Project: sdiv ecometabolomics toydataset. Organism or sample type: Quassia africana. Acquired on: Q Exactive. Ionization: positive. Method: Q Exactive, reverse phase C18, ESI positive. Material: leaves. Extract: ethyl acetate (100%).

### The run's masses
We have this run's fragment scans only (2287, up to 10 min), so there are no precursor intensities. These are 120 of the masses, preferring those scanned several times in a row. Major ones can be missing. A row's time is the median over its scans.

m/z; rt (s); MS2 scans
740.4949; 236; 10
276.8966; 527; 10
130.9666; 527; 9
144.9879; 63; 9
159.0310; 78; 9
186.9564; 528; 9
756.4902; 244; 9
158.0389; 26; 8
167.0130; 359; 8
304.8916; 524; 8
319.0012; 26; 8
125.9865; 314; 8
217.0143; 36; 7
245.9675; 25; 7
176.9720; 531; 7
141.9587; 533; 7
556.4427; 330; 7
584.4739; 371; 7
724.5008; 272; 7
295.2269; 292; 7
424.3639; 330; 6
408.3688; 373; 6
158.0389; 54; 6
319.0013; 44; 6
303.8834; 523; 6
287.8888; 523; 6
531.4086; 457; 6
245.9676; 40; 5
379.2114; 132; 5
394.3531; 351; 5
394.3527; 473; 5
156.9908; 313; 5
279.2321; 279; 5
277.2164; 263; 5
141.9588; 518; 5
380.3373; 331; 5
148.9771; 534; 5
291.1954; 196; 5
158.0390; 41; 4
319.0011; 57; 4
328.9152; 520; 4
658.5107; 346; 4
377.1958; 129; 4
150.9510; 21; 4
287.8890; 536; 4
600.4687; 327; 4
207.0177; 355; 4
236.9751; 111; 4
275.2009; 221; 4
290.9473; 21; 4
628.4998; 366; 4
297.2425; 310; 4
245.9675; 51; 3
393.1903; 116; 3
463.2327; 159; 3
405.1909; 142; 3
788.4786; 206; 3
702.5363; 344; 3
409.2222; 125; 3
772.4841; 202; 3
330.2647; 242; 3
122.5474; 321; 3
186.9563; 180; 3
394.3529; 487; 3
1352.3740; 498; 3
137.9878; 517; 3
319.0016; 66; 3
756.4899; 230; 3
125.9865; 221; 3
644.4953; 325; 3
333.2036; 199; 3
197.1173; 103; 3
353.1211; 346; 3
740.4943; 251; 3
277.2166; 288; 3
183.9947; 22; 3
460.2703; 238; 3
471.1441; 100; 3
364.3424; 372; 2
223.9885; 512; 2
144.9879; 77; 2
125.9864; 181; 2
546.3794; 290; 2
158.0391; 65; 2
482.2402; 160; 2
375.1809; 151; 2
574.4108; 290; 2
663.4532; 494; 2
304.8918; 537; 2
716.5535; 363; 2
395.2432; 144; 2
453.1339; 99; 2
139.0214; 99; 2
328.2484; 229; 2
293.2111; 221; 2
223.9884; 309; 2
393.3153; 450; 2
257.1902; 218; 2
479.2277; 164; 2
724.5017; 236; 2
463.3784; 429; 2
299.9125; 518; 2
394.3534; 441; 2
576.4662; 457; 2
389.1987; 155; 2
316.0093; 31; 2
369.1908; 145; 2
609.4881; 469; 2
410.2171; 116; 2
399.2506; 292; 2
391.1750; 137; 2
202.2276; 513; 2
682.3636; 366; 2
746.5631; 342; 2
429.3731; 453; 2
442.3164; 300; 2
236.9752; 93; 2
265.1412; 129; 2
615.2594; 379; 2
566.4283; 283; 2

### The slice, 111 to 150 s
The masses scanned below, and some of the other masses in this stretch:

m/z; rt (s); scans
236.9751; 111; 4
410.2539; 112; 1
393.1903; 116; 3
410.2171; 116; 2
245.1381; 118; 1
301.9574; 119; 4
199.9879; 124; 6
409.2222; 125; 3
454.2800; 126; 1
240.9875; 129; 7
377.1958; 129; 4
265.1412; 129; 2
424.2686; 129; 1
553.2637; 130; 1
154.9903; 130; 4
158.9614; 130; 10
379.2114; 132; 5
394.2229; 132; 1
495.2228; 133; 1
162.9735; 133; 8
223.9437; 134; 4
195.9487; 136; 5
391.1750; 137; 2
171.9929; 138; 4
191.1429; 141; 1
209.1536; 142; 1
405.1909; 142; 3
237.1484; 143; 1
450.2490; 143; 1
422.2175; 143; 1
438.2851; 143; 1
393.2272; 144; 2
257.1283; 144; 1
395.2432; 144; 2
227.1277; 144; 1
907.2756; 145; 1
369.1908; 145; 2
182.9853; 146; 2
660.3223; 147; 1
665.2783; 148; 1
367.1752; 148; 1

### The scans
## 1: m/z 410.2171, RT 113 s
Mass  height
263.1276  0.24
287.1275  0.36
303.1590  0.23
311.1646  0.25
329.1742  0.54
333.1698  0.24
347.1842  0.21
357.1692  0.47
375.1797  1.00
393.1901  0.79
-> Composition C21H32NO7+; not identified further.

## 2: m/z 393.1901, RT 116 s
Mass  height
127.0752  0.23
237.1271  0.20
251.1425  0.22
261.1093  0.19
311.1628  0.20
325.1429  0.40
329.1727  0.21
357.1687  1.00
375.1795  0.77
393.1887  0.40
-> Tentative composition C21H29O7+. This scan alone may not settle the call.

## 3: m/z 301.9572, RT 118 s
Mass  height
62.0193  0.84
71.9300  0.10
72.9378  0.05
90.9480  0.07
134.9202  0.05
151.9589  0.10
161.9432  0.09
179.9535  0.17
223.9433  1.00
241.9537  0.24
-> Reads as inorganic or metal-containing ion.

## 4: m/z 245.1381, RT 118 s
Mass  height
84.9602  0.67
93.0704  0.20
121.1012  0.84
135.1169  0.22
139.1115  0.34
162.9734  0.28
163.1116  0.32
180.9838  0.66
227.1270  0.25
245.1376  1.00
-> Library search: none. No formula scored well. Neutral losses: H2O to 227.1270.

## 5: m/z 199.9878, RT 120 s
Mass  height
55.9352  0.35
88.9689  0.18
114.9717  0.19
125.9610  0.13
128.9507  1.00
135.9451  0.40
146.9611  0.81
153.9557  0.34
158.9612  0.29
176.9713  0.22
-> Reads as inorganic or metal-containing ion.

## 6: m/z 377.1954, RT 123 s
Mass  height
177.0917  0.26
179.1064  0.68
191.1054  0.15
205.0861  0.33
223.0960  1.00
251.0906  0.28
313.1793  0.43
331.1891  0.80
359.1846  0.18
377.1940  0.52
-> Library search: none. No formula scored well. Neutral losses: CH2O2 + H2O to 313.1793.

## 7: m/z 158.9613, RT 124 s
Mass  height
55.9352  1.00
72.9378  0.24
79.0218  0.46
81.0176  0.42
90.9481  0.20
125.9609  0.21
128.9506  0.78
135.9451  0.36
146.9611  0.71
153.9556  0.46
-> Reads as salt cluster ion.

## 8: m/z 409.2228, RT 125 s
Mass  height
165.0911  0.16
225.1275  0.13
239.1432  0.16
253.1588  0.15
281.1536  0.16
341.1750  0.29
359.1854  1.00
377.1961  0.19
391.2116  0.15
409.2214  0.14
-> Likely formula C22H32O7 ([M+H]+, ion C22H33O7+). Class: Prenol lipids.
Structure candidates for C22H32O7 [M+H]+, most likely first: COC1=CC(C)C2CC3OC(=O)CC4(O)C(C)C(OC)C(O)C(C2(C)C1=O)C34C, p=0.08; Nigakilactone F, COC1=CC(C)C2CC3OC(=O)CC4C(C)(O)C(OC)C(O)C(C2(C)C1=O)C34C, p=0.06; not listed, p=0.86
Annotated peaks: 165.0911 C10H13O2+; 281.1536 C19H21O2+; 341.1750 C21H25O4+; 359.1854 C21H27O5+; 377.1961 C21H29O6+; 391.2116 C22H31O6+; 409.2214 precursor

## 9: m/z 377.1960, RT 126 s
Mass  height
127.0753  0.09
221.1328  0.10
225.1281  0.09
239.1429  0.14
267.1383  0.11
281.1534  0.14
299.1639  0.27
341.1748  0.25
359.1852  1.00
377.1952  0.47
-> Composition C21H29O6+; not identified further.
Annotated peaks: 127.0753 C7H11O2+; 225.1281 C16H17O+; 239.1429 C17H19O+; 267.1383 C18H19O2+; 341.1748 C21H25O4+; 359.1852 C21H27O5+; 377.1952 precursor

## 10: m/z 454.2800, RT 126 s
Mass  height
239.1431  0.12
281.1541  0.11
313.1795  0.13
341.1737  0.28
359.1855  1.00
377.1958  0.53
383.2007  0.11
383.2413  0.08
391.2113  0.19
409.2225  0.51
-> Tentative composition C24H40NO7+.
Annotated peaks: 239.1431 C17H19O+; 359.1855 C21H27O5+; 377.1958 C21H29O6+; 391.2113 C22H31O6+; 409.2225 C22H33O7+

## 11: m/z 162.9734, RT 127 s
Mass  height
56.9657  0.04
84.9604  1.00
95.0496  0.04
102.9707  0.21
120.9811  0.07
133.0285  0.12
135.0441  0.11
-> Reads as calcium adduct ion (CaC3H7O3S+).

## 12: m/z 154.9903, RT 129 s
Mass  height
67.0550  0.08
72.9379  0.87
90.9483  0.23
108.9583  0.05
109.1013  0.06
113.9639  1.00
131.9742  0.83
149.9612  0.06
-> Reads as inorganic or metal-containing ion.

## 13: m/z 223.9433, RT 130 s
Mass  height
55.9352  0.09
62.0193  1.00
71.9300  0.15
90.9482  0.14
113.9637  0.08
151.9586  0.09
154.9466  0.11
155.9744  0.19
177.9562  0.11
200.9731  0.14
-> Reads as inorganic or metal-containing ion.

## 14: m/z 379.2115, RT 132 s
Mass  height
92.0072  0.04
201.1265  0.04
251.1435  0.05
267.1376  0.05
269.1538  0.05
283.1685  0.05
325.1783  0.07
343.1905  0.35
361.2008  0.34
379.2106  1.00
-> Composition C21H31O6+; not identified further.
Structure candidates for C21H30O6 [M+H]+, most likely first: 6-beta-Hydroxycortisol, CC12CCC(=O)C=C1C(O)CC1C2C(O)CC2(C)C1CCC2(O)C(=O)CO, p=0.14; Nigakilactone a, COC1=CC(C)C2CC3OC(=O)CC4C(C)C(O)C(O)C(C2(C)C1=O)C34C, p=0.08; CC(=O)C1CCC2(O)C3=CC(=O)C4CC(O)C(O)CC4(C)C3C(O)CC12C, p=0.05; not listed, p=0.73
Annotated peaks: 251.1435 C18H19O+; 269.1538 C18H21O2+; 343.1905 C21H27O4+; 361.2008 C21H29O5+; 379.2106 precursor

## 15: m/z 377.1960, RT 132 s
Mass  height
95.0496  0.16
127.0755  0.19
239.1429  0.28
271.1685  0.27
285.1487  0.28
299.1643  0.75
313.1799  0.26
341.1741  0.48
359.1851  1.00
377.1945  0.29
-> Likely formula C21H28O6 ([M+H]+, ion C21H29O6+).
Structure candidates for C21H28O6 [M+H]+, most likely first: 12alpha-Hydroxy-13,18-dehydroparain, C=C1C(O)C(O)C2C3(C)C(=O)C(OC)=CC(C)C3CC3OC(=O)CC1C32C, p=0.19; picrasin B, COC1=C(C)C2CC(=O)OC3CC4C(C)CC(O)C(=O)C4(C)C(C1=O)C32C, p=0.19; COC1=CC(C)C2CC3OC(=O)CC4(O)C5(C)OC5CC(C2(C)C1=O)C34C, p=0.05; not listed, p=0.57
Annotated peaks: 95.0496 C6H7O+; 127.0755 C7H11O2+; 239.1429 C17H19O+; 285.1487 C18H21O3+; 299.1643 C19H23O3+; 313.1799 C20H25O3+; 359.1851 C21H27O5+; 377.1945 precursor

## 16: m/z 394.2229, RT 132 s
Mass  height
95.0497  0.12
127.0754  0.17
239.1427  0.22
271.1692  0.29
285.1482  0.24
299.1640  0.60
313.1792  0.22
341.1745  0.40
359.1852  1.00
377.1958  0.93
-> Elutes with scan 15, and the two masses fit one molecule, C21H28O6, as [M+H]+ there and [M+NH4]+ here. That would make the ion C21H32NO6+.
Annotated peaks: 95.0497 C6H7O+; 127.0754 C7H11O2+; 271.1692 C18H23O2+; 299.1640 C19H23O3+; 359.1852 C21H27O5+; 377.1958 C21H29O6+

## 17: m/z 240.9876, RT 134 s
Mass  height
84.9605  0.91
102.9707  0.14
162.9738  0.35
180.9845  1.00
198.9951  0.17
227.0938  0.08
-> Reads as inorganic or metal-containing ion.

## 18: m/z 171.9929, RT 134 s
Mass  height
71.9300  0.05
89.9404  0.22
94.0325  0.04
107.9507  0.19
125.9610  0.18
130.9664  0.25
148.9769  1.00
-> Reads as inorganic or metal-containing ion.

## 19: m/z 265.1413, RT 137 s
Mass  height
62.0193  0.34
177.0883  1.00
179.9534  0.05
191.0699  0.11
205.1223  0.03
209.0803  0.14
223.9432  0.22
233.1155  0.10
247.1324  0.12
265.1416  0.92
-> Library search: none. No formula scored well. Neutral losses: H2O to 247.1324, CH4O to 233.1155, C4H8 to 209.0803.

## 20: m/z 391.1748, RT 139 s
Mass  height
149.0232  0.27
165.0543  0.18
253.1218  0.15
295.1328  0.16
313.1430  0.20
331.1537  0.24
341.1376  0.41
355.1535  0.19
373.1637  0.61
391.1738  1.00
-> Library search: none. No formula scored well. Neutral losses: C2H4O2 to 331.1537.

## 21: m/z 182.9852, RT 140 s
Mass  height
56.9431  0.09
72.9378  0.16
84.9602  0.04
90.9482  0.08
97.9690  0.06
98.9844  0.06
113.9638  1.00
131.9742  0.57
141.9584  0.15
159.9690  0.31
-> Reads as inorganic or metal-containing ion.

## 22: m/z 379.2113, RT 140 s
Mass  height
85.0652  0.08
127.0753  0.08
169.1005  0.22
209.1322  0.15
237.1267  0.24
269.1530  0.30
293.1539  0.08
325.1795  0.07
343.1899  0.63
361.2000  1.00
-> Composition C21H31O6+; not identified further. This scan alone may not settle the call.

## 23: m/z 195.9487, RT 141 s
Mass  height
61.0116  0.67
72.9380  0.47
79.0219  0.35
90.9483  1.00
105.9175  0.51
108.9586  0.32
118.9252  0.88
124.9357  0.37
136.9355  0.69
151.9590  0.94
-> Reads as inorganic or metal-containing ion.

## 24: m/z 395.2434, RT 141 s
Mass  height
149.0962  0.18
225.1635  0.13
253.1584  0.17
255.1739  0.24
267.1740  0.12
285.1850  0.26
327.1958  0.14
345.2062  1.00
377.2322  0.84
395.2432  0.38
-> Composition C22H35O6+; not identified further.
Annotated peaks: 149.0962 C10H13O+; 285.1850 C19H25O2+; 327.1958 C21H27O3+; 345.2062 C21H29O4+; 377.2322 C22H33O5+; 395.2432 precursor

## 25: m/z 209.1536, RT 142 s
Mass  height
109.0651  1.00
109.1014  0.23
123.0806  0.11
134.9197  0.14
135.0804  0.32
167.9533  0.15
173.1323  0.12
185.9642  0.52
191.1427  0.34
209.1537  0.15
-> Likely formula C13H20O2 ([M+H]+, ion C13H21O2+).
Annotated peaks: 109.0651 C7H9O+; 109.1014 C8H13+; 123.0806 C8H11O+; 135.0804 C9H11O+; 173.1323 C13H17+; 191.1427 C13H19O+; 209.1537 precursor

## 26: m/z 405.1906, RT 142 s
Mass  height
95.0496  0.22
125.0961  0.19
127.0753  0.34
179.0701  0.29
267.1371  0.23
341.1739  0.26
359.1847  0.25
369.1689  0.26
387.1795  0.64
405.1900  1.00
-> Composition C22H29O7+; not identified further. This scan alone may not settle the call.

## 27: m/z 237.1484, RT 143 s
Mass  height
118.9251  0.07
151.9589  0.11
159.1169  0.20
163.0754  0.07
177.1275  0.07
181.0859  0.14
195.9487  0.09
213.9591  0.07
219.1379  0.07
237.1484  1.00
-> Likely formula C14H20O3 ([M+H]+, ion C14H21O3+).
Annotated peaks: 159.1169 C12H15+; 163.0754 C10H11O2+; 177.1275 C12H17O+; 181.0859 C10H13O3+; 219.1379 C14H19O2+; 237.1484 precursor

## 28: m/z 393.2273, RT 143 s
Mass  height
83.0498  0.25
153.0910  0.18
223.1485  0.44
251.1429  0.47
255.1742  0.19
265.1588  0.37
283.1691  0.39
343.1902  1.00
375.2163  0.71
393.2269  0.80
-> Likely formula C22H32O6 ([M+H]+, ion C22H33O6+). Class: Prenol lipids.
Structure candidates for C22H32O6 [M+H]+, most likely first: Nigakilactone B, COC1=CC(C)C2CC3OC(=O)CC4C(C)C(OC)C(O)C(C2(C)C1=O)C34C, p=0.23; COC1=CC(C)C2CC3OC(O)CC4C(C)C5OCOC5C(C2(C)C1=O)C34C, p=0.03; not listed, p=0.74
Annotated peaks: 83.0498 C5H7O+; 153.0910 C9H13O2+; 255.1742 C18H23O+; 265.1588 C19H21O+; 343.1902 C21H27O4+; 393.2269 precursor

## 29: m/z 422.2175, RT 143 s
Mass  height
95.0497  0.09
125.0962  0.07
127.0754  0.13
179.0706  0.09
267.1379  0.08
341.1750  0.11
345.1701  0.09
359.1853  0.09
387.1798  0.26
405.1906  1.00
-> Likely formula C22H28O7 ([M+NH4]+, ion C22H32NO7+). Class: Prenol lipids.
Annotated peaks: 95.0497 C6H7O+; 125.0962 C8H13O+; 127.0754 C7H11O2+; 179.0706 C10H11O3+; 341.1750 C21H25O4+; 345.1701 C20H25O5+; 359.1853 C21H27O5+; 405.1906 C22H29O7+

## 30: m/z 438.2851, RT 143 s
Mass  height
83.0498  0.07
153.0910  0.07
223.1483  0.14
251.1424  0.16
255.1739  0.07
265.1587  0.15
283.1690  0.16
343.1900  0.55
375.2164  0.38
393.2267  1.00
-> Tentative composition C24H40NO6+.

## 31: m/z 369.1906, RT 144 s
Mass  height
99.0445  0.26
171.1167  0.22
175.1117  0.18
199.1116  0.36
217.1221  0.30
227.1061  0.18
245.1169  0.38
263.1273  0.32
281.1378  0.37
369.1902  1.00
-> Likely formula C19H28O7 ([M+H]+, ion C19H29O7+). Class: Prenol lipids.
Annotated peaks: 99.0445 C5H7O2+; 171.1167 C13H15+; 175.1117 C12H15O+; 199.1116 C14H15O+; 217.1221 C14H17O2+; 369.1902 precursor

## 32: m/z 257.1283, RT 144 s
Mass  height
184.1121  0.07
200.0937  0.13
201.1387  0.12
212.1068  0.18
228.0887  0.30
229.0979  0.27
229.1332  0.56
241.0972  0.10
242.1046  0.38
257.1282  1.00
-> Composition C15H17N2O2+; not identified further.

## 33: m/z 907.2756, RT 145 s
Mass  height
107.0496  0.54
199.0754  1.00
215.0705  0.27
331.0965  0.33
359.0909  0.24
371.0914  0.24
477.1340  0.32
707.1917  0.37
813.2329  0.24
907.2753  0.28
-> Likely formula C56H42O12 ([M+H]+, ion C56H43O12+). Class: 2-arylbenzofuran flavonoids.
Structure candidates for C56H42O12 [M+H]+, most likely first: Vaticanol B, Oc1ccc(C2Oc3cc(O)cc(C4c5c(O)cc6c7c5C(C(c5ccc(O)cc5)c5c(O)cc(O)cc5C7C(c5ccc(O)cc5)O6)C4c4ccc(O)cc4)c3C2c2cc(O)cc(O)c2)cc1, p=0.09; Hopeaphenol, Oc1ccc(C2Oc3cc(O)cc4c3C2c2cc(O)cc(O)c2C(c2ccc(O)cc2)C4C2c3cc(O)cc4c3C(c3cc(O)cc(O)c3C2c2ccc(O)cc2)C(c2ccc(O)cc2)O4)cc1, p=0.05; Oc1ccc(C2Oc3cc(O)c4c5c3C2c2cc(O)cc(O)c2C(c2ccc(O)cc2)C5c2c(O)cc(O)c3c2C(C4c2ccc(O)cc2)C(c2cc(O)cc(O)c2)C3c2ccc(O)cc2)cc1, p=0.05; Oc1ccc(C2Oc3cc(O)c4c(c3C2c2cc(O)cc(O)c2)C2C(c3ccc(O)cc3)c3c(O)cc5c(c3C2C4c2ccc(O)cc2)C(c2cc(O)cc(O)c2)C(c2ccc(O)cc2)O5)cc1, p=0.05; not listed, p=0.76
Annotated peaks: 107.0496 C7H7O+; 199.0754 C13H11O2+; 215.0705 C13H11O3+; 331.0965 C21H15O4+; 371.0914 C23H15O5+; 477.1340 C30H21O6+; 707.1917 C43H31O10+; 813.2329 C50H37O11+; 907.2753 precursor

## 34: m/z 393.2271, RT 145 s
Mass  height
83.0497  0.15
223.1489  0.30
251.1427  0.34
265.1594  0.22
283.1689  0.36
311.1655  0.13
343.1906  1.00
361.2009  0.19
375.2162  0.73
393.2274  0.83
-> Likely formula C22H32O6 ([M+H]+, ion C22H33O6+). Class: Prenol lipids.
Structure candidates for C22H32O6 [M+H]+, most likely first: Nigakilactone B, COC1=CC(C)C2CC3OC(=O)CC4C(C)C(OC)C(O)C(C2(C)C1=O)C34C, p=0.23; COC1=CC(C)C2CC3OC(O)CC4C(C)C5OCOC5C(C2(C)C1=O)C34C, p=0.03; not listed, p=0.74
Annotated peaks: 83.0497 C5H7O+; 265.1594 C19H21O+; 311.1655 C20H23O3+; 343.1906 C21H27O4+; 361.2009 C21H29O5+; 393.2274 precursor

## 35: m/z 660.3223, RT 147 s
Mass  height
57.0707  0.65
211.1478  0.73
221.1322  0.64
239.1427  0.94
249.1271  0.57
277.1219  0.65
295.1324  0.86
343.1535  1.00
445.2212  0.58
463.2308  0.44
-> Tentative composition C31H50NO14+.

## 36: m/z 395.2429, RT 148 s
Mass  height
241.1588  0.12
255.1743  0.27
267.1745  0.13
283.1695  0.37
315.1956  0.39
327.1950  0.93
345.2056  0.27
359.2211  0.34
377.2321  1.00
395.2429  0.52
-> Likely formula C22H34O6 ([M+H]+, ion C22H35O6+).

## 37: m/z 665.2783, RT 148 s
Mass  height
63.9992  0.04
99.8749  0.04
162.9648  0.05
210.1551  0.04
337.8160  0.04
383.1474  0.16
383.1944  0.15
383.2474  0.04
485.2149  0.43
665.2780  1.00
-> Tentative composition C31H46NaO14+.
Annotated peaks: 383.1474 C20H24NaO6+; 485.2149 C25H34NaO8+; 665.2780 precursor

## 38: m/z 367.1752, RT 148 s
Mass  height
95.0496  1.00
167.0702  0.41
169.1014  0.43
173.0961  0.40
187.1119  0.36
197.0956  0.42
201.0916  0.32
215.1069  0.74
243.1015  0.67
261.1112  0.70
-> Likely formula C19H26O7 ([M+H]+, ion C19H27O7+). Class: Prenol lipids.
Annotated peaks: 95.0496 C6H7O+; 167.0702 C9H11O3+; 169.1014 C13H13+; 173.0961 C12H13O+; 187.1119 C13H15O+; 201.0916 C13H13O2+; 215.1069 C14H15O2+

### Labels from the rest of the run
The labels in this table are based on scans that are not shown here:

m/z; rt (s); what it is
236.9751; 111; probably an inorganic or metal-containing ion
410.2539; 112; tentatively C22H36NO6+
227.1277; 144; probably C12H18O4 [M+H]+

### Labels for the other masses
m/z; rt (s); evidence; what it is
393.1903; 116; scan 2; tentatively C21H29O7+
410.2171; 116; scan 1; probably C21H32NO7+
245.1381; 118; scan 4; unlabelled
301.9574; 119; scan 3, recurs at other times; probably an inorganic or metal-containing ion (perhaps background, or a peak's tail)
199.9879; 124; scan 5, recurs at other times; probably an inorganic or metal-containing ion (perhaps background, or a peak's tail)
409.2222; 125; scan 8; probably C22H32O7 [M+H]+
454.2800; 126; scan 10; tentatively C24H40NO7+
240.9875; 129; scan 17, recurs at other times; probably an inorganic or metal-containing ion (perhaps background, or a peak's tail)
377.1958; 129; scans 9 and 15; probably C21H28O6 [M+H]+
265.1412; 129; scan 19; unlabelled
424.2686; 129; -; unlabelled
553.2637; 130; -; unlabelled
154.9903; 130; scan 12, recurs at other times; probably an inorganic or metal-containing ion (perhaps background, or a peak's tail)
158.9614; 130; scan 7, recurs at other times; probably a salt cluster ion (perhaps background, or a peak's tail)
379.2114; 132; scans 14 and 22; C21H31O6+
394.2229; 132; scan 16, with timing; probably [M+NH4]+ of the molecule that gives 377.1958 (C21H28O6)
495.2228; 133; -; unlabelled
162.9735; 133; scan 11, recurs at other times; probably a calcium adduct ion (perhaps background, or a peak's tail)
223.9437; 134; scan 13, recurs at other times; probably an inorganic or metal-containing ion (perhaps background, or a peak's tail)
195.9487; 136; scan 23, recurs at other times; probably an inorganic or metal-containing ion (perhaps background, or a peak's tail)
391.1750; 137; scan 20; unlabelled
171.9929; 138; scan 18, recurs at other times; probably an inorganic or metal-containing ion (perhaps background, or a peak's tail)
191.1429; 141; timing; probably [M+H-H2O]+ of the molecule that gives 209.1536 (C13H20O2)
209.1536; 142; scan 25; probably C13H20O2 [M+H]+
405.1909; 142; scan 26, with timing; probably [M+H]+ of the molecule that gives 422.2175 (C22H28O7)
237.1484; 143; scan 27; probably C14H20O3 [M+H]+
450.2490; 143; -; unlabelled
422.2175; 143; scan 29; probably C22H28O7 [M+NH4]+
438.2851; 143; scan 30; tentatively C24H40NO6+
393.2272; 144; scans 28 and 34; probably C22H32O6 [M+H]+
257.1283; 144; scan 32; probably C15H17N2O2+
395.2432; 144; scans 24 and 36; probably C22H34O6 [M+H]+
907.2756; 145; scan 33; probably C56H42O12 [M+H]+
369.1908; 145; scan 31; probably C19H28O7 [M+H]+
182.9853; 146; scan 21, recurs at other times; probably an inorganic or metal-containing ion (perhaps background, or a peak's tail)
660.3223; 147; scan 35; tentatively C31H50NO14+
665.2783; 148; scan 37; tentatively C31H46NaO14+
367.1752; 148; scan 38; probably C19H26O7 [M+H]+

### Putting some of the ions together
- At 129 s, 2 masses probably come from one molecule, C21H28O6: 377.1958 [M+H]+ and 394.2229 [M+NH4]+.
- At 142 s, 2 masses probably come from one molecule, C13H20O2: 209.1536 [M+H]+ and 191.1429 [M+H-H2O]+.
- At 143 s, 2 masses probably come from one molecule, C22H28O7: 422.2175 [M+NH4]+ and 405.1909 [M+H]+.